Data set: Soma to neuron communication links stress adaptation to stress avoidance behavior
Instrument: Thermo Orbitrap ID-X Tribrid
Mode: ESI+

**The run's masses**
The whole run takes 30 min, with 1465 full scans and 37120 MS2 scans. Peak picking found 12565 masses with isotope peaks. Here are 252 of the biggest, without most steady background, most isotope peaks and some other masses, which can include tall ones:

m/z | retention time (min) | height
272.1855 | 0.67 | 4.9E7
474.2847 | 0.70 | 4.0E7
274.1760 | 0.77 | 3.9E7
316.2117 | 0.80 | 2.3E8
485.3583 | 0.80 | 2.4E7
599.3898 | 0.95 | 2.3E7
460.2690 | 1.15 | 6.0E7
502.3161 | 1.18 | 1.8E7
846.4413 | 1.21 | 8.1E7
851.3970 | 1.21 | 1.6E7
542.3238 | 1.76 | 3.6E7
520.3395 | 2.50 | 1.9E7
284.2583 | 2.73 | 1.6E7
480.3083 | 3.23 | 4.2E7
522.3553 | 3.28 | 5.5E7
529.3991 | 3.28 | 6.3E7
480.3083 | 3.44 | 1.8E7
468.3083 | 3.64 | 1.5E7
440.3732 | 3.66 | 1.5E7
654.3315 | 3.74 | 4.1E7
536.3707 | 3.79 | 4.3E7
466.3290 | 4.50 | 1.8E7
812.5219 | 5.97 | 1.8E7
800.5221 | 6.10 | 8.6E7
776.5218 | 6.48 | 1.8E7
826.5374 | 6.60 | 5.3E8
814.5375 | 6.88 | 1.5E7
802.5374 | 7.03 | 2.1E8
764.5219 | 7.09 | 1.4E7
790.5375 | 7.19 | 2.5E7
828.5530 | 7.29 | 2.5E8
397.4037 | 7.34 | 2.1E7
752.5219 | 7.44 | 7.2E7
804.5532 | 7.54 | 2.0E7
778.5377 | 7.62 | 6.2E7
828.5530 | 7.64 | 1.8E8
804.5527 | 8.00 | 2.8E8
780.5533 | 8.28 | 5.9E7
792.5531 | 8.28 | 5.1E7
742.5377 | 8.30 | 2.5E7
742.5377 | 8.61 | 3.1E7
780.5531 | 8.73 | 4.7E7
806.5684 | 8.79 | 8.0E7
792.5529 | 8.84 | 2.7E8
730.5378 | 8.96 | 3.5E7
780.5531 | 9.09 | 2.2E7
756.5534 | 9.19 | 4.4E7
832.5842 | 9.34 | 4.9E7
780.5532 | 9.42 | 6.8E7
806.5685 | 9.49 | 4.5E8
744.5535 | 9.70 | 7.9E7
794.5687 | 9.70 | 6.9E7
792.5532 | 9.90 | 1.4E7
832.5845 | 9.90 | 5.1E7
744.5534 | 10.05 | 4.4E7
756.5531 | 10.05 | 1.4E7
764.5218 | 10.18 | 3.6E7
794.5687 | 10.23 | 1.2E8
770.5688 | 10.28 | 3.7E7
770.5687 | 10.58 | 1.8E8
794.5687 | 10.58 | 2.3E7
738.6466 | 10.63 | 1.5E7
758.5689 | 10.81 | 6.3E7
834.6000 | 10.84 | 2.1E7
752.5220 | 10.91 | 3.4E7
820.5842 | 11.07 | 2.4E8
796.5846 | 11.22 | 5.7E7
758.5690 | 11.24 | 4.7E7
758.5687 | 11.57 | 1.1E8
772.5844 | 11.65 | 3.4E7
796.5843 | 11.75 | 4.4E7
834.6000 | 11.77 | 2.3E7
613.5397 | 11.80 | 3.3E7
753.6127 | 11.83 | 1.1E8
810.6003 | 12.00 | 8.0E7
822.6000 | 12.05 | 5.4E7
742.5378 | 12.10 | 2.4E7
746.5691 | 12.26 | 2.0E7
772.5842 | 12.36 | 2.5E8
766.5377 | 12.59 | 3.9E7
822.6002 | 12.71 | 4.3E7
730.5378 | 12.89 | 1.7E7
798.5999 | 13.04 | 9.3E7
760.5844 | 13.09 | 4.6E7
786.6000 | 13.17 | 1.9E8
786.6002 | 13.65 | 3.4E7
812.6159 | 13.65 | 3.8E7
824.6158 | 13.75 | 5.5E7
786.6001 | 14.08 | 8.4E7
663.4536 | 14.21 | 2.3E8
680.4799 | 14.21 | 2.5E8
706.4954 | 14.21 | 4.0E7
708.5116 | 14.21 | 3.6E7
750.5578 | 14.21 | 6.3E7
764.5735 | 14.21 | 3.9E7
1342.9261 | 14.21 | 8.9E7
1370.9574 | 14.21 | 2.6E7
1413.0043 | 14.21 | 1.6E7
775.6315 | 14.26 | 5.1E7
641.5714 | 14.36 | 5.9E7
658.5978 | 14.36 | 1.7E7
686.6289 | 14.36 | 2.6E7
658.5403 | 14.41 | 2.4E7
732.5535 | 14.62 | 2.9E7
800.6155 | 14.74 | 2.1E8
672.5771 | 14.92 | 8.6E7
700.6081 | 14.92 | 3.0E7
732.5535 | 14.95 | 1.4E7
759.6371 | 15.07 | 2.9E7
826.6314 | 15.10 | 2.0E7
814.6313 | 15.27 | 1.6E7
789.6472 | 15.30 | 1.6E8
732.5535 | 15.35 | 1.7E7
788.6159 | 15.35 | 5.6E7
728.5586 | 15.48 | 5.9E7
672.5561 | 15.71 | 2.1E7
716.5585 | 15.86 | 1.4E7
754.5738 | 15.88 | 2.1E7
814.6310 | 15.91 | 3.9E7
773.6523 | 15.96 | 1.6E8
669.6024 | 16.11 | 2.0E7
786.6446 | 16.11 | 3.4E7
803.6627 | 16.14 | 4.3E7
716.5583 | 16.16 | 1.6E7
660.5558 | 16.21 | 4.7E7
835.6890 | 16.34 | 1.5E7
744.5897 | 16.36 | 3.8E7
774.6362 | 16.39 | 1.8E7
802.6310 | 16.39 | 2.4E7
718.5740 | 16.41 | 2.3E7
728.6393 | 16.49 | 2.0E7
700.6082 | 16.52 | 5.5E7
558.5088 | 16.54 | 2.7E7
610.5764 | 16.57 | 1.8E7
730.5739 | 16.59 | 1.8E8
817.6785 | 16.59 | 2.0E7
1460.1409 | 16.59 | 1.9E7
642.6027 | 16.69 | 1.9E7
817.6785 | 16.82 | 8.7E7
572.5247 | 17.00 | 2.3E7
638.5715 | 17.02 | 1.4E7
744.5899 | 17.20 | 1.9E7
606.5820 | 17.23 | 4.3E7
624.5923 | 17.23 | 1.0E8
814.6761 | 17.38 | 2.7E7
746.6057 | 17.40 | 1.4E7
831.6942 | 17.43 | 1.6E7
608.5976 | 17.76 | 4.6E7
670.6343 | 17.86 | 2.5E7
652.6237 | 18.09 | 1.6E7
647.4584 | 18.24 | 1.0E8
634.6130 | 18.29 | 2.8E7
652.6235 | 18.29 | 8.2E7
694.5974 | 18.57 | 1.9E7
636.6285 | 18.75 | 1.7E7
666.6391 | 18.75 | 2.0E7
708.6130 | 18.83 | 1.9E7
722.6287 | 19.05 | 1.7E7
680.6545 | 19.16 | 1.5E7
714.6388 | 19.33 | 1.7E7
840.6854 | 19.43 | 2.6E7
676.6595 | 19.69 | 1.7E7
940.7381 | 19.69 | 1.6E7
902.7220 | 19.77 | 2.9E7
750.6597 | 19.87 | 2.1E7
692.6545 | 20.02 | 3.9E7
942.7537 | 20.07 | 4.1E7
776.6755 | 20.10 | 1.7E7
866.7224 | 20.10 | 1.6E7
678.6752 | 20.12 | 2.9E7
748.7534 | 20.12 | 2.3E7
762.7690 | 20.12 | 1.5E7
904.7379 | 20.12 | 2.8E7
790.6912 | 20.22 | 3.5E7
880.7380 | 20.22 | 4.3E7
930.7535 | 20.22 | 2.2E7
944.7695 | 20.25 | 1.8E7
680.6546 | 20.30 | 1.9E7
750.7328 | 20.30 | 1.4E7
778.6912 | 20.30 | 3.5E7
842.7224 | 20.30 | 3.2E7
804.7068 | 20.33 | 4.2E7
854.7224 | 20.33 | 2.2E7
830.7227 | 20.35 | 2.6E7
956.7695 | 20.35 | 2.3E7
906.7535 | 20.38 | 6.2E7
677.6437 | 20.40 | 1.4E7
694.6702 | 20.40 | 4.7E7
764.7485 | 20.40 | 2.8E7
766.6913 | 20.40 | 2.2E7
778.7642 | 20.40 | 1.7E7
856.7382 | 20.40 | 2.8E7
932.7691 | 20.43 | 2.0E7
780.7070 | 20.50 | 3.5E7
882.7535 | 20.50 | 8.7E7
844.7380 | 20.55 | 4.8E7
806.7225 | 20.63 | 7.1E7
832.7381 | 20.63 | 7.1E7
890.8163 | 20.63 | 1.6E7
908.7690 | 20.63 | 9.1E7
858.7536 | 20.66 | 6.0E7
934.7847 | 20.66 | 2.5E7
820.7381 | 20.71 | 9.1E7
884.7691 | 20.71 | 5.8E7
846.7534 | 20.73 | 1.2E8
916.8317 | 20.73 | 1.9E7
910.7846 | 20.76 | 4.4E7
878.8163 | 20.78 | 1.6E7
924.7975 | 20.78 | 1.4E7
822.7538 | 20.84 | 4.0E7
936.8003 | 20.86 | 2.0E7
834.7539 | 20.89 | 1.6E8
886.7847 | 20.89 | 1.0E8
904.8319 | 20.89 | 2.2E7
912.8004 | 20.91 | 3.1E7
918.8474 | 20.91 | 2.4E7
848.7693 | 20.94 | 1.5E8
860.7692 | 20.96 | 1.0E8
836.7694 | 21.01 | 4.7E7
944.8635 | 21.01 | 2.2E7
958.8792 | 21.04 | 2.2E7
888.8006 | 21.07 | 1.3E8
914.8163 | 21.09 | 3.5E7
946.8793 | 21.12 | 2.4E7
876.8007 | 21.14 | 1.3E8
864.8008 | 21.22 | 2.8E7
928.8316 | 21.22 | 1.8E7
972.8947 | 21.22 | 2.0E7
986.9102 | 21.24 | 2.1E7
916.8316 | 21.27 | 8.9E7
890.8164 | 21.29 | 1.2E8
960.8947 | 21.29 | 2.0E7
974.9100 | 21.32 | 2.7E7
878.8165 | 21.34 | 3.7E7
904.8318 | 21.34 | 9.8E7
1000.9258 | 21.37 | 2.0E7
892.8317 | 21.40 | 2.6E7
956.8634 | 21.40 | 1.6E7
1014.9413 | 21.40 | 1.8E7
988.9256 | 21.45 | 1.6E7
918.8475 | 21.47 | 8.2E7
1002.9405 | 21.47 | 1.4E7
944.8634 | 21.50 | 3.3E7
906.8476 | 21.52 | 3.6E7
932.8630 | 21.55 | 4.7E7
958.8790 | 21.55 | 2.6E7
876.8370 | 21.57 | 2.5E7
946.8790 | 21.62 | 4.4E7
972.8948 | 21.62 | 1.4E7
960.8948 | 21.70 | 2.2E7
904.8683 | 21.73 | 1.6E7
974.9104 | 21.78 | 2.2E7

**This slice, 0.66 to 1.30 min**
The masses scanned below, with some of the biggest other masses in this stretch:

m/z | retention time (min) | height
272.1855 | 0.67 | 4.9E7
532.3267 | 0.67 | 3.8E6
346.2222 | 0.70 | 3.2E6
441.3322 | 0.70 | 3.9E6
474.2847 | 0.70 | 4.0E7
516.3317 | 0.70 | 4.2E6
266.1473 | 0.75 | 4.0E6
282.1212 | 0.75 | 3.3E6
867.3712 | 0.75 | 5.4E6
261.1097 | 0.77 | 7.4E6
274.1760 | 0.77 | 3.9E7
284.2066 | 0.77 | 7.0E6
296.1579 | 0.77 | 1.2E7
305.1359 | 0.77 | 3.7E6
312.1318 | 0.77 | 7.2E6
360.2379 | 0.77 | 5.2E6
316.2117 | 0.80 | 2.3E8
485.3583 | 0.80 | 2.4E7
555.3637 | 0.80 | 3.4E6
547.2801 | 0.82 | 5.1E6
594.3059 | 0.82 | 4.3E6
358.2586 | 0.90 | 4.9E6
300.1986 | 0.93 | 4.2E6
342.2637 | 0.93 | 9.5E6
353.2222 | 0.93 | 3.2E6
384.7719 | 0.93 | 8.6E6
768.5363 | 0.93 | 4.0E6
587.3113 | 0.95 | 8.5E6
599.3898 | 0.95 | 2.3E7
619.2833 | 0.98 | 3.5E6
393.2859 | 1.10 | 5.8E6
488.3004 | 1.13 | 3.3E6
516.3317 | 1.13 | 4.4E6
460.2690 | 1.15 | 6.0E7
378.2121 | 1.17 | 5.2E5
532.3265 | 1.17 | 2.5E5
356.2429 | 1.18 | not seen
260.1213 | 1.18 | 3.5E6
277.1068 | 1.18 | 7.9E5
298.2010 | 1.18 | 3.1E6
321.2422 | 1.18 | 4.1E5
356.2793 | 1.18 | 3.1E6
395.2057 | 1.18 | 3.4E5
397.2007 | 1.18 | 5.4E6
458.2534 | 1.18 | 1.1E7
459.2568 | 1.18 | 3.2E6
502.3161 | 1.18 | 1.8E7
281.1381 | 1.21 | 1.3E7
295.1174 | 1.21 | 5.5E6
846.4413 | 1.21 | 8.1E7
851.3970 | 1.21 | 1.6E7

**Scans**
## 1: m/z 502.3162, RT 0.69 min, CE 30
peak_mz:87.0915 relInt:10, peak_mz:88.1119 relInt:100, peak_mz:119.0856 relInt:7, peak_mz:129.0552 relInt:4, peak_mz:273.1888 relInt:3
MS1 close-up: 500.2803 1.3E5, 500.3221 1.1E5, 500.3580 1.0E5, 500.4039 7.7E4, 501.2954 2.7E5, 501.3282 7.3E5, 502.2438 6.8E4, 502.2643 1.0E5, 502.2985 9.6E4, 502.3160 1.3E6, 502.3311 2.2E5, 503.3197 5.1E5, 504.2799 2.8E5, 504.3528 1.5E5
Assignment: By mass alone: 119.0856 C9H11+, 88.1119 C5H14N+, 87.0915 C4H11N2+. Formula: undetermined. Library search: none.

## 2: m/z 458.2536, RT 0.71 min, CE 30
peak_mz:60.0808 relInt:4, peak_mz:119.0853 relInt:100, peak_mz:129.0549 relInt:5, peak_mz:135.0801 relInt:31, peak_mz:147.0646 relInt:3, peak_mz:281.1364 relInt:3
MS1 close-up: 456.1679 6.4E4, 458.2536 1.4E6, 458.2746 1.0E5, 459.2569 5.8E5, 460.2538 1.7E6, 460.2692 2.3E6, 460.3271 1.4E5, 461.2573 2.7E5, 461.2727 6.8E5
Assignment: By mass alone: 135.0801 C9H11O+, 119.0853 C9H11+. Formula: undetermined. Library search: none.

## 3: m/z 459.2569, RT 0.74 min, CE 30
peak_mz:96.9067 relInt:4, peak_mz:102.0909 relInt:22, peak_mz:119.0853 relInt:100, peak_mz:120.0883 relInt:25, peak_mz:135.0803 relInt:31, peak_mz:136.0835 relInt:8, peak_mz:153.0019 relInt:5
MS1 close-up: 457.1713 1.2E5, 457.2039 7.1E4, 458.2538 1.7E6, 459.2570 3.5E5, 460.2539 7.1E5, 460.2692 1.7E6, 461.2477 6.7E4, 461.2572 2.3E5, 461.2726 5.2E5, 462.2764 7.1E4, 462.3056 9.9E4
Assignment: By mass alone: 135.0803 C9H11O+, 119.0853 C9H11+, 102.0909 C5H12NO+. Formula: undetermined. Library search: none.

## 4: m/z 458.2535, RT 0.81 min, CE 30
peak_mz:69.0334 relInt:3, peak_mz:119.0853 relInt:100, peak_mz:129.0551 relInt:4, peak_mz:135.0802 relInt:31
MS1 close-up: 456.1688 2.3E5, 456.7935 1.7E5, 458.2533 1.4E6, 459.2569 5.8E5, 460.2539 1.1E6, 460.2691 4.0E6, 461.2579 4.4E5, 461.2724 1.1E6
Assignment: By mass alone: 135.0802 C9H11O+, 119.0853 C9H11+. Formula: undetermined. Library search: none.

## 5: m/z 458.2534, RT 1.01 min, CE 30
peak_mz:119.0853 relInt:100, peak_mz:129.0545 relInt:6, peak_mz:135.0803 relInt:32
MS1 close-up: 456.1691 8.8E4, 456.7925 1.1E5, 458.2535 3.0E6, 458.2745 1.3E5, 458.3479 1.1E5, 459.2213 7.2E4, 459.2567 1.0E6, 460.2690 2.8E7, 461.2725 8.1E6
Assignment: The ion is best explained as C26H36NO6+.
Fragment ions: 119.0853 C9H11+ | 129.0545 C6H9O3+ | 135.0803 C9H11O+

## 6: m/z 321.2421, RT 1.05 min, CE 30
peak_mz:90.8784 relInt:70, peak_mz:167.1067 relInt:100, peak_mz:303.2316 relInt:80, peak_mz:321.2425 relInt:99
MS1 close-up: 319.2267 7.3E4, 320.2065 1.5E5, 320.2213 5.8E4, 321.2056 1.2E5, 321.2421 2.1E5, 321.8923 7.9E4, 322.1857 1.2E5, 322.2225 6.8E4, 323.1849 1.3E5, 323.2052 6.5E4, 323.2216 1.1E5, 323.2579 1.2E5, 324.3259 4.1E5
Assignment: The ion is C20H33O3+. Confidence 0.99.
Fragment ions: 167.1067 C10H15O2+ | 303.2316 C20H31O2+ loss of H2O | 321.2425 C20H33O3+ precursor
Structure candidates for C20H34O4 [M+H-H2O]+, most likely first: 0.28 CC1(C(O)CO)C=C2CCC3C(C)(C)C(O)CCC3(C)C2(O)CC1 | 0.72 not listed

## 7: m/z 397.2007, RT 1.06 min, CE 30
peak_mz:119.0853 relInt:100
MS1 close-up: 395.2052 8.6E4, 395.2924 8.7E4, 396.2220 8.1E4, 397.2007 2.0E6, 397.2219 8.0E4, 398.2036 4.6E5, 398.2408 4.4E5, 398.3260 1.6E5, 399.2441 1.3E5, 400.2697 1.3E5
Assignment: The ion is C24H29O5+. Confidence 0.96.
Fragment ions: 119.0853 C9H11+
Structure candidates for C24H30O6 [M+H-H2O]+, most likely first: 0.21 Dimethyldibenzylidene sorbitol, Cc1ccc(C2OC3COC(c4ccc(C)c(C)c4)OC3C(C(O)CO)O2)cc1C | 0.07 Cc1ccc(C)c(C2OC3COC(c4cc(C)ccc4C)OC3C(C(O)CO)O2)c1 | 0.72 not listed

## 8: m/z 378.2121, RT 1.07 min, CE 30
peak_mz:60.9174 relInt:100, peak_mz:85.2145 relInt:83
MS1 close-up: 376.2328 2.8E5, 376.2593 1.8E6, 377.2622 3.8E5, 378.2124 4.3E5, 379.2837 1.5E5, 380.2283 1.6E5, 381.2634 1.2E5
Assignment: Best ion formula, uncertain: C17H32NO8+. This scan alone may not settle the call.

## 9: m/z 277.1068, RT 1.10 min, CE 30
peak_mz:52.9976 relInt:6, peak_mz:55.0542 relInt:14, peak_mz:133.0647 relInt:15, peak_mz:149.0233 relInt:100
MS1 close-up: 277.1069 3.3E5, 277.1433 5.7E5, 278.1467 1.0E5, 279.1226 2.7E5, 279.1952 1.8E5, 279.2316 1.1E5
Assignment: The ion is C15H17O5+. Confidence 0.99. Likely class: Benzene and substituted derivatives.
Fragment ions: 55.0542 C4H7+ | 133.0647 C9H9O+ | 149.0233 C8H5O3+

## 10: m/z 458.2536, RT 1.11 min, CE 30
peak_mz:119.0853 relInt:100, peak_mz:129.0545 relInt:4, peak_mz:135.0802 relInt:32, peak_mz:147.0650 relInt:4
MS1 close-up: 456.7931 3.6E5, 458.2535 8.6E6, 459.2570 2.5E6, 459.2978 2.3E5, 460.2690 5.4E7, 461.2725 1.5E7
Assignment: The ion is best explained as C26H36NO6+.
Fragment ions: 119.0853 C9H11+ | 129.0545 C6H9O3+ | 135.0802 C9H11O+

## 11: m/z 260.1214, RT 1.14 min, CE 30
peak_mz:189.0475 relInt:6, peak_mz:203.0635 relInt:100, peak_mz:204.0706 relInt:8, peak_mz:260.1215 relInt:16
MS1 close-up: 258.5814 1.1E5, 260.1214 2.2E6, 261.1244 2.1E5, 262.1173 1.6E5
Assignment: C14H18N3S+ fits the precursor's mass; [M+H]+ of C14H17N3S. Structure not assigned.
Fragment ions: 189.0475 C10H9N2S+ loss of C4H9N | 203.0635 C11H11N2S+ loss of C3H7N | 260.1215 C14H18N3S+ precursor

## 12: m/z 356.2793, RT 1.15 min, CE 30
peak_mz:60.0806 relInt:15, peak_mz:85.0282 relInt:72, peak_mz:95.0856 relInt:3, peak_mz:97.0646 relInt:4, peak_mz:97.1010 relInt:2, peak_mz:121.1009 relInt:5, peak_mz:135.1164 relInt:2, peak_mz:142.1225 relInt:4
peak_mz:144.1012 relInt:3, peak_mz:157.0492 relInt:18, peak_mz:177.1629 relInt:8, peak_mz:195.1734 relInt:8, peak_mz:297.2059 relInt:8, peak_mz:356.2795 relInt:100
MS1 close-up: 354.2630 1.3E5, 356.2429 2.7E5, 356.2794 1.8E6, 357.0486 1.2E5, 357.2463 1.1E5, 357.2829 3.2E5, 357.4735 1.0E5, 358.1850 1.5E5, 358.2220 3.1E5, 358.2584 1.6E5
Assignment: [M+H]+ of CAR 13:1, C20H37NO4 (rule-based lipid annotation).
Fragment ions: 60.0806 C3H10N+ | 85.0282 C4H5O2+ | 95.0856 C7H11+ | 97.0646 C6H9O+ | 121.1009 C9H13+ | 142.1225 C8H16NO+ | 144.1012 C7H14NO2+ | 157.0492 C7H9O4+ | 177.1629 C13H21+ | 195.1734 C13H23O+ | 297.2059 C17H29O4+ loss of C3H9N | 356.2795 C20H38NO4+ precursor

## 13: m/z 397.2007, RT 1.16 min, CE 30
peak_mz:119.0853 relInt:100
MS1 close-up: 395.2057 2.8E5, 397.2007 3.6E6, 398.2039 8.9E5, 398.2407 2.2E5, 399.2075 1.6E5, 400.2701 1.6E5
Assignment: The ion is C24H29O5+. Confidence 0.96.
Fragment ions: 119.0853 C9H11+

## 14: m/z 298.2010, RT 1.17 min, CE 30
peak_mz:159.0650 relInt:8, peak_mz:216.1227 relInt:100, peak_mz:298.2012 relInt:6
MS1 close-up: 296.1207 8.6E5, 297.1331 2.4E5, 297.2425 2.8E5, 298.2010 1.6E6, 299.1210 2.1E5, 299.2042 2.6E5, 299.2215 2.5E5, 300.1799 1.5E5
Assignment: The ion is C16H28NO4+. Confidence 1.00.
Fragment ions: 159.0650 C7H11O4+ | 216.1227 C10H18NO4+ loss of C6H10 | 298.2012 C16H28NO4+ precursor

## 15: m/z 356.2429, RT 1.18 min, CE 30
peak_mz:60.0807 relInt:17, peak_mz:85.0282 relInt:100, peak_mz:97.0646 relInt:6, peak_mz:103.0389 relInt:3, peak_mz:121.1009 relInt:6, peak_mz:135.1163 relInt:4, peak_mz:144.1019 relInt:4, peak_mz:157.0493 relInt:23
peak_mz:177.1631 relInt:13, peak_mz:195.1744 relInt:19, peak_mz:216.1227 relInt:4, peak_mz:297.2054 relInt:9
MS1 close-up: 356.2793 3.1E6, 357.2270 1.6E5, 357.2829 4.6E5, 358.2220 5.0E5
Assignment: Fragments are those of a acylcarnitine. Mass fits CAR 12:2;O, C19H33NO5, as [M+H]+.
Fragment ions: 60.0807 C3H10N+ | 85.0282 C4H5O2+ | 97.0646 C6H9O+ | 121.1009 C9H13+ | 144.1019 C7H14NO2+ | 157.0493 C7H9O4+ | 177.1631 C13H21+ | 195.1744 C13H23O+ | 216.1227 C10H18NO4+ | 297.2054 C17H29O4+ loss of C2H5NO

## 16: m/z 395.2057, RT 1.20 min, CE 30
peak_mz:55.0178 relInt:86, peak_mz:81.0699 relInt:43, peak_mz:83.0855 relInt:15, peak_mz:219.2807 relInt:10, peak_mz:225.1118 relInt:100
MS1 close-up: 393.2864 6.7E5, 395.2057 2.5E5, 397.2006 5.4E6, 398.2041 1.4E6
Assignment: Best ion formula, uncertain: C21H31O7+. Confidence 0.85.
Fragment ions: 55.0178 C3H3O+ | 81.0699 C6H9+ | 83.0855 C6H11+ | 225.1118 C12H17O4+

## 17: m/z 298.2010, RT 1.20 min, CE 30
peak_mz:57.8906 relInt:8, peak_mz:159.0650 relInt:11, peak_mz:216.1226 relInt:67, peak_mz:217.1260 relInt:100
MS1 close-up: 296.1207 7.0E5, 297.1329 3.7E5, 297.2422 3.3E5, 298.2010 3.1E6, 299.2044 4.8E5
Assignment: The ion is C16H28NO4+. This ion alone may not settle the call. Some main peaks are unassigned, so the spectrum may be mixed.

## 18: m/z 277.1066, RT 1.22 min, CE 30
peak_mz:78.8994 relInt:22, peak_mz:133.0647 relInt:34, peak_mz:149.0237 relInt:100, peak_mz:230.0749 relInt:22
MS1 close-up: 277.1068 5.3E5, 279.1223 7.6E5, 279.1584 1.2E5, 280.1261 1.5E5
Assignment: Best ion formula, uncertain: C15H17O5+. Confidence 0.85.
Fragment ions: 133.0647 C9H9O+ | 149.0237 C8H5O3+

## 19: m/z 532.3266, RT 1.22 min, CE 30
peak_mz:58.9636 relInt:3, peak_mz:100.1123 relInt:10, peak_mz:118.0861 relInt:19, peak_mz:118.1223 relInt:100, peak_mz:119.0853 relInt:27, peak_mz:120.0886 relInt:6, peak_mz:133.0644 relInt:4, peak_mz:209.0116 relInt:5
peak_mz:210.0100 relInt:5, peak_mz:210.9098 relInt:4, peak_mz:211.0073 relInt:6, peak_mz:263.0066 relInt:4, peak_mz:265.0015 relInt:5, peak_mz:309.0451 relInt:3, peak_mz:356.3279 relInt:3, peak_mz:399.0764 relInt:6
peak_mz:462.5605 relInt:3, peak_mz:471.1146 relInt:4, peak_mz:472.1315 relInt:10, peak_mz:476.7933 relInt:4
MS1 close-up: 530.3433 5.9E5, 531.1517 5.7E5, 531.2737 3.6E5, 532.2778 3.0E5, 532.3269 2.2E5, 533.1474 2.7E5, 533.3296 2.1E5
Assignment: By mass alone: 119.0853 C9H11+, 118.1223 C6H16NO+, 118.0861 C5H12NO2+, 100.1123 C6H14N+. Formula: undetermined. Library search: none. The spectrum may be mixed.

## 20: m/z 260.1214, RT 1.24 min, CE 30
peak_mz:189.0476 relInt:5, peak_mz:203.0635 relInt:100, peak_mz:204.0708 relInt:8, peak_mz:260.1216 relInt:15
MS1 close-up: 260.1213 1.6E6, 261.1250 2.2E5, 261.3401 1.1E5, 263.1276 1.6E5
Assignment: Level 4: C14H18N3S+.
Fragment ions: 189.0476 C10H9N2S+ loss of C4H9N | 203.0635 C11H11N2S+ loss of C3H7N | 260.1216 C14H18N3S+ precursor

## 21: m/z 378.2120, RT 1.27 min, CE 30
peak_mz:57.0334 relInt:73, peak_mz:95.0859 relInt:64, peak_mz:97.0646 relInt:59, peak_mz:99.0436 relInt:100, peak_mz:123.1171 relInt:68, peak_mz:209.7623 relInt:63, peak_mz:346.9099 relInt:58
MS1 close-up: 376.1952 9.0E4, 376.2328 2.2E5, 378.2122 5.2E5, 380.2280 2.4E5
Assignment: Ion C17H32NO8+, likely [M+NH4]+ of C17H28O8; structure open. This scan alone may not settle the call. Confidence 0.86.
Fragment ions: 57.0334 C3H5O+ | 95.0859 C7H11+ | 97.0646 C6H9O+ | 99.0436 C5H7O2+ | 123.1171 C9H15+
Structure candidates for C17H28O8 [M+NH4]+, most likely first: 0.34 C(OCC(COCC1CO1)(COCC1CO1)COCC1CO1)C1CO1 | 0.05 CCC(=O)OCC(COC(=O)CC)(COC(=O)CC)COC(=O)CC | 0.61 not listed

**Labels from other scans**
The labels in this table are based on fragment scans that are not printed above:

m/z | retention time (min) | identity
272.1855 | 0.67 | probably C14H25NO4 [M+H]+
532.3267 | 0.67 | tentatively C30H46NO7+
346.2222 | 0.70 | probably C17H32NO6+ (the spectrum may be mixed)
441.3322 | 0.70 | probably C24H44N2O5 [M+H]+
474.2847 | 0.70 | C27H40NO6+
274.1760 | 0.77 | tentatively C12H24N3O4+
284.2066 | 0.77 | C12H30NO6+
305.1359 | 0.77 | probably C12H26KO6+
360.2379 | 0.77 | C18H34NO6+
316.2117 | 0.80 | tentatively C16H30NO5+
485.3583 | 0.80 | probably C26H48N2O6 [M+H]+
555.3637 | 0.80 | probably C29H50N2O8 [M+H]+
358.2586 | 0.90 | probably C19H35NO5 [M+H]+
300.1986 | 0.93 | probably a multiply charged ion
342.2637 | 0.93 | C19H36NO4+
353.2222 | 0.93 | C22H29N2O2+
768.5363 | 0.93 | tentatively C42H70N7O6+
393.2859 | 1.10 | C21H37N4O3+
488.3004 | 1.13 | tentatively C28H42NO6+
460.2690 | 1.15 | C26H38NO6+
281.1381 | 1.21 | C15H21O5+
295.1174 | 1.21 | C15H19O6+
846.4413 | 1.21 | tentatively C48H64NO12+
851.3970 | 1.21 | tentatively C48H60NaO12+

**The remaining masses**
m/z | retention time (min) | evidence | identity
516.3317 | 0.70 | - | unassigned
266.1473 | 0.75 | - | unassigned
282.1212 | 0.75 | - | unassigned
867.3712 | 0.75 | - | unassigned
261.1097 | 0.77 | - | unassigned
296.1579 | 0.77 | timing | probably [M+Na]+ of the molecule that gives 274.1760 (tentatively C12H23N3O4)
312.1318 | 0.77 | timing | probably [M+K]+ of the molecule that gives 274.1760 (tentatively C12H23N3O4)
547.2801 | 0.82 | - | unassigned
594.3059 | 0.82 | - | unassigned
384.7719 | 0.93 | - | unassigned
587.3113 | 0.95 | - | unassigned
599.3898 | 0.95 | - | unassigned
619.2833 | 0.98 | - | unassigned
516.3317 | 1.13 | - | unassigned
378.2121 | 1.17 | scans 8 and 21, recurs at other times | probably C17H28O8 [M+NH4]+ (perhaps background, or a peak's tail)
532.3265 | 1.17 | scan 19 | unassigned
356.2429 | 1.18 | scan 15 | CAR 12:2;O, C19H33NO5 [M+H]+ (not in the survey scan, so doubtful)
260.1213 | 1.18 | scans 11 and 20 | probably C14H17N3S [M+H]+
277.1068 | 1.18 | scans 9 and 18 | C15H17O5+
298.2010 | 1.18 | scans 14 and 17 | C16H28NO4+
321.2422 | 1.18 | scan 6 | C20H33O3+
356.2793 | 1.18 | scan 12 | CAR 13:1, C20H37NO4 [M+H]+
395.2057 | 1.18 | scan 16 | tentatively C21H31O7+
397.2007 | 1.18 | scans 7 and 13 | C24H29O5+
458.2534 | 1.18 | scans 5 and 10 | C26H36NO6+
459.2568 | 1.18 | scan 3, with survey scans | probably an isotope peak of 458.2534
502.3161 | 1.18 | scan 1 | unassigned

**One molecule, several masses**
- At 0.77 min, 3 masses probably come from one molecule, C12H23N3O4: 274.1760 [M+H]+, 296.1579 [M+Na]+ and 312.1318 [M+K]+.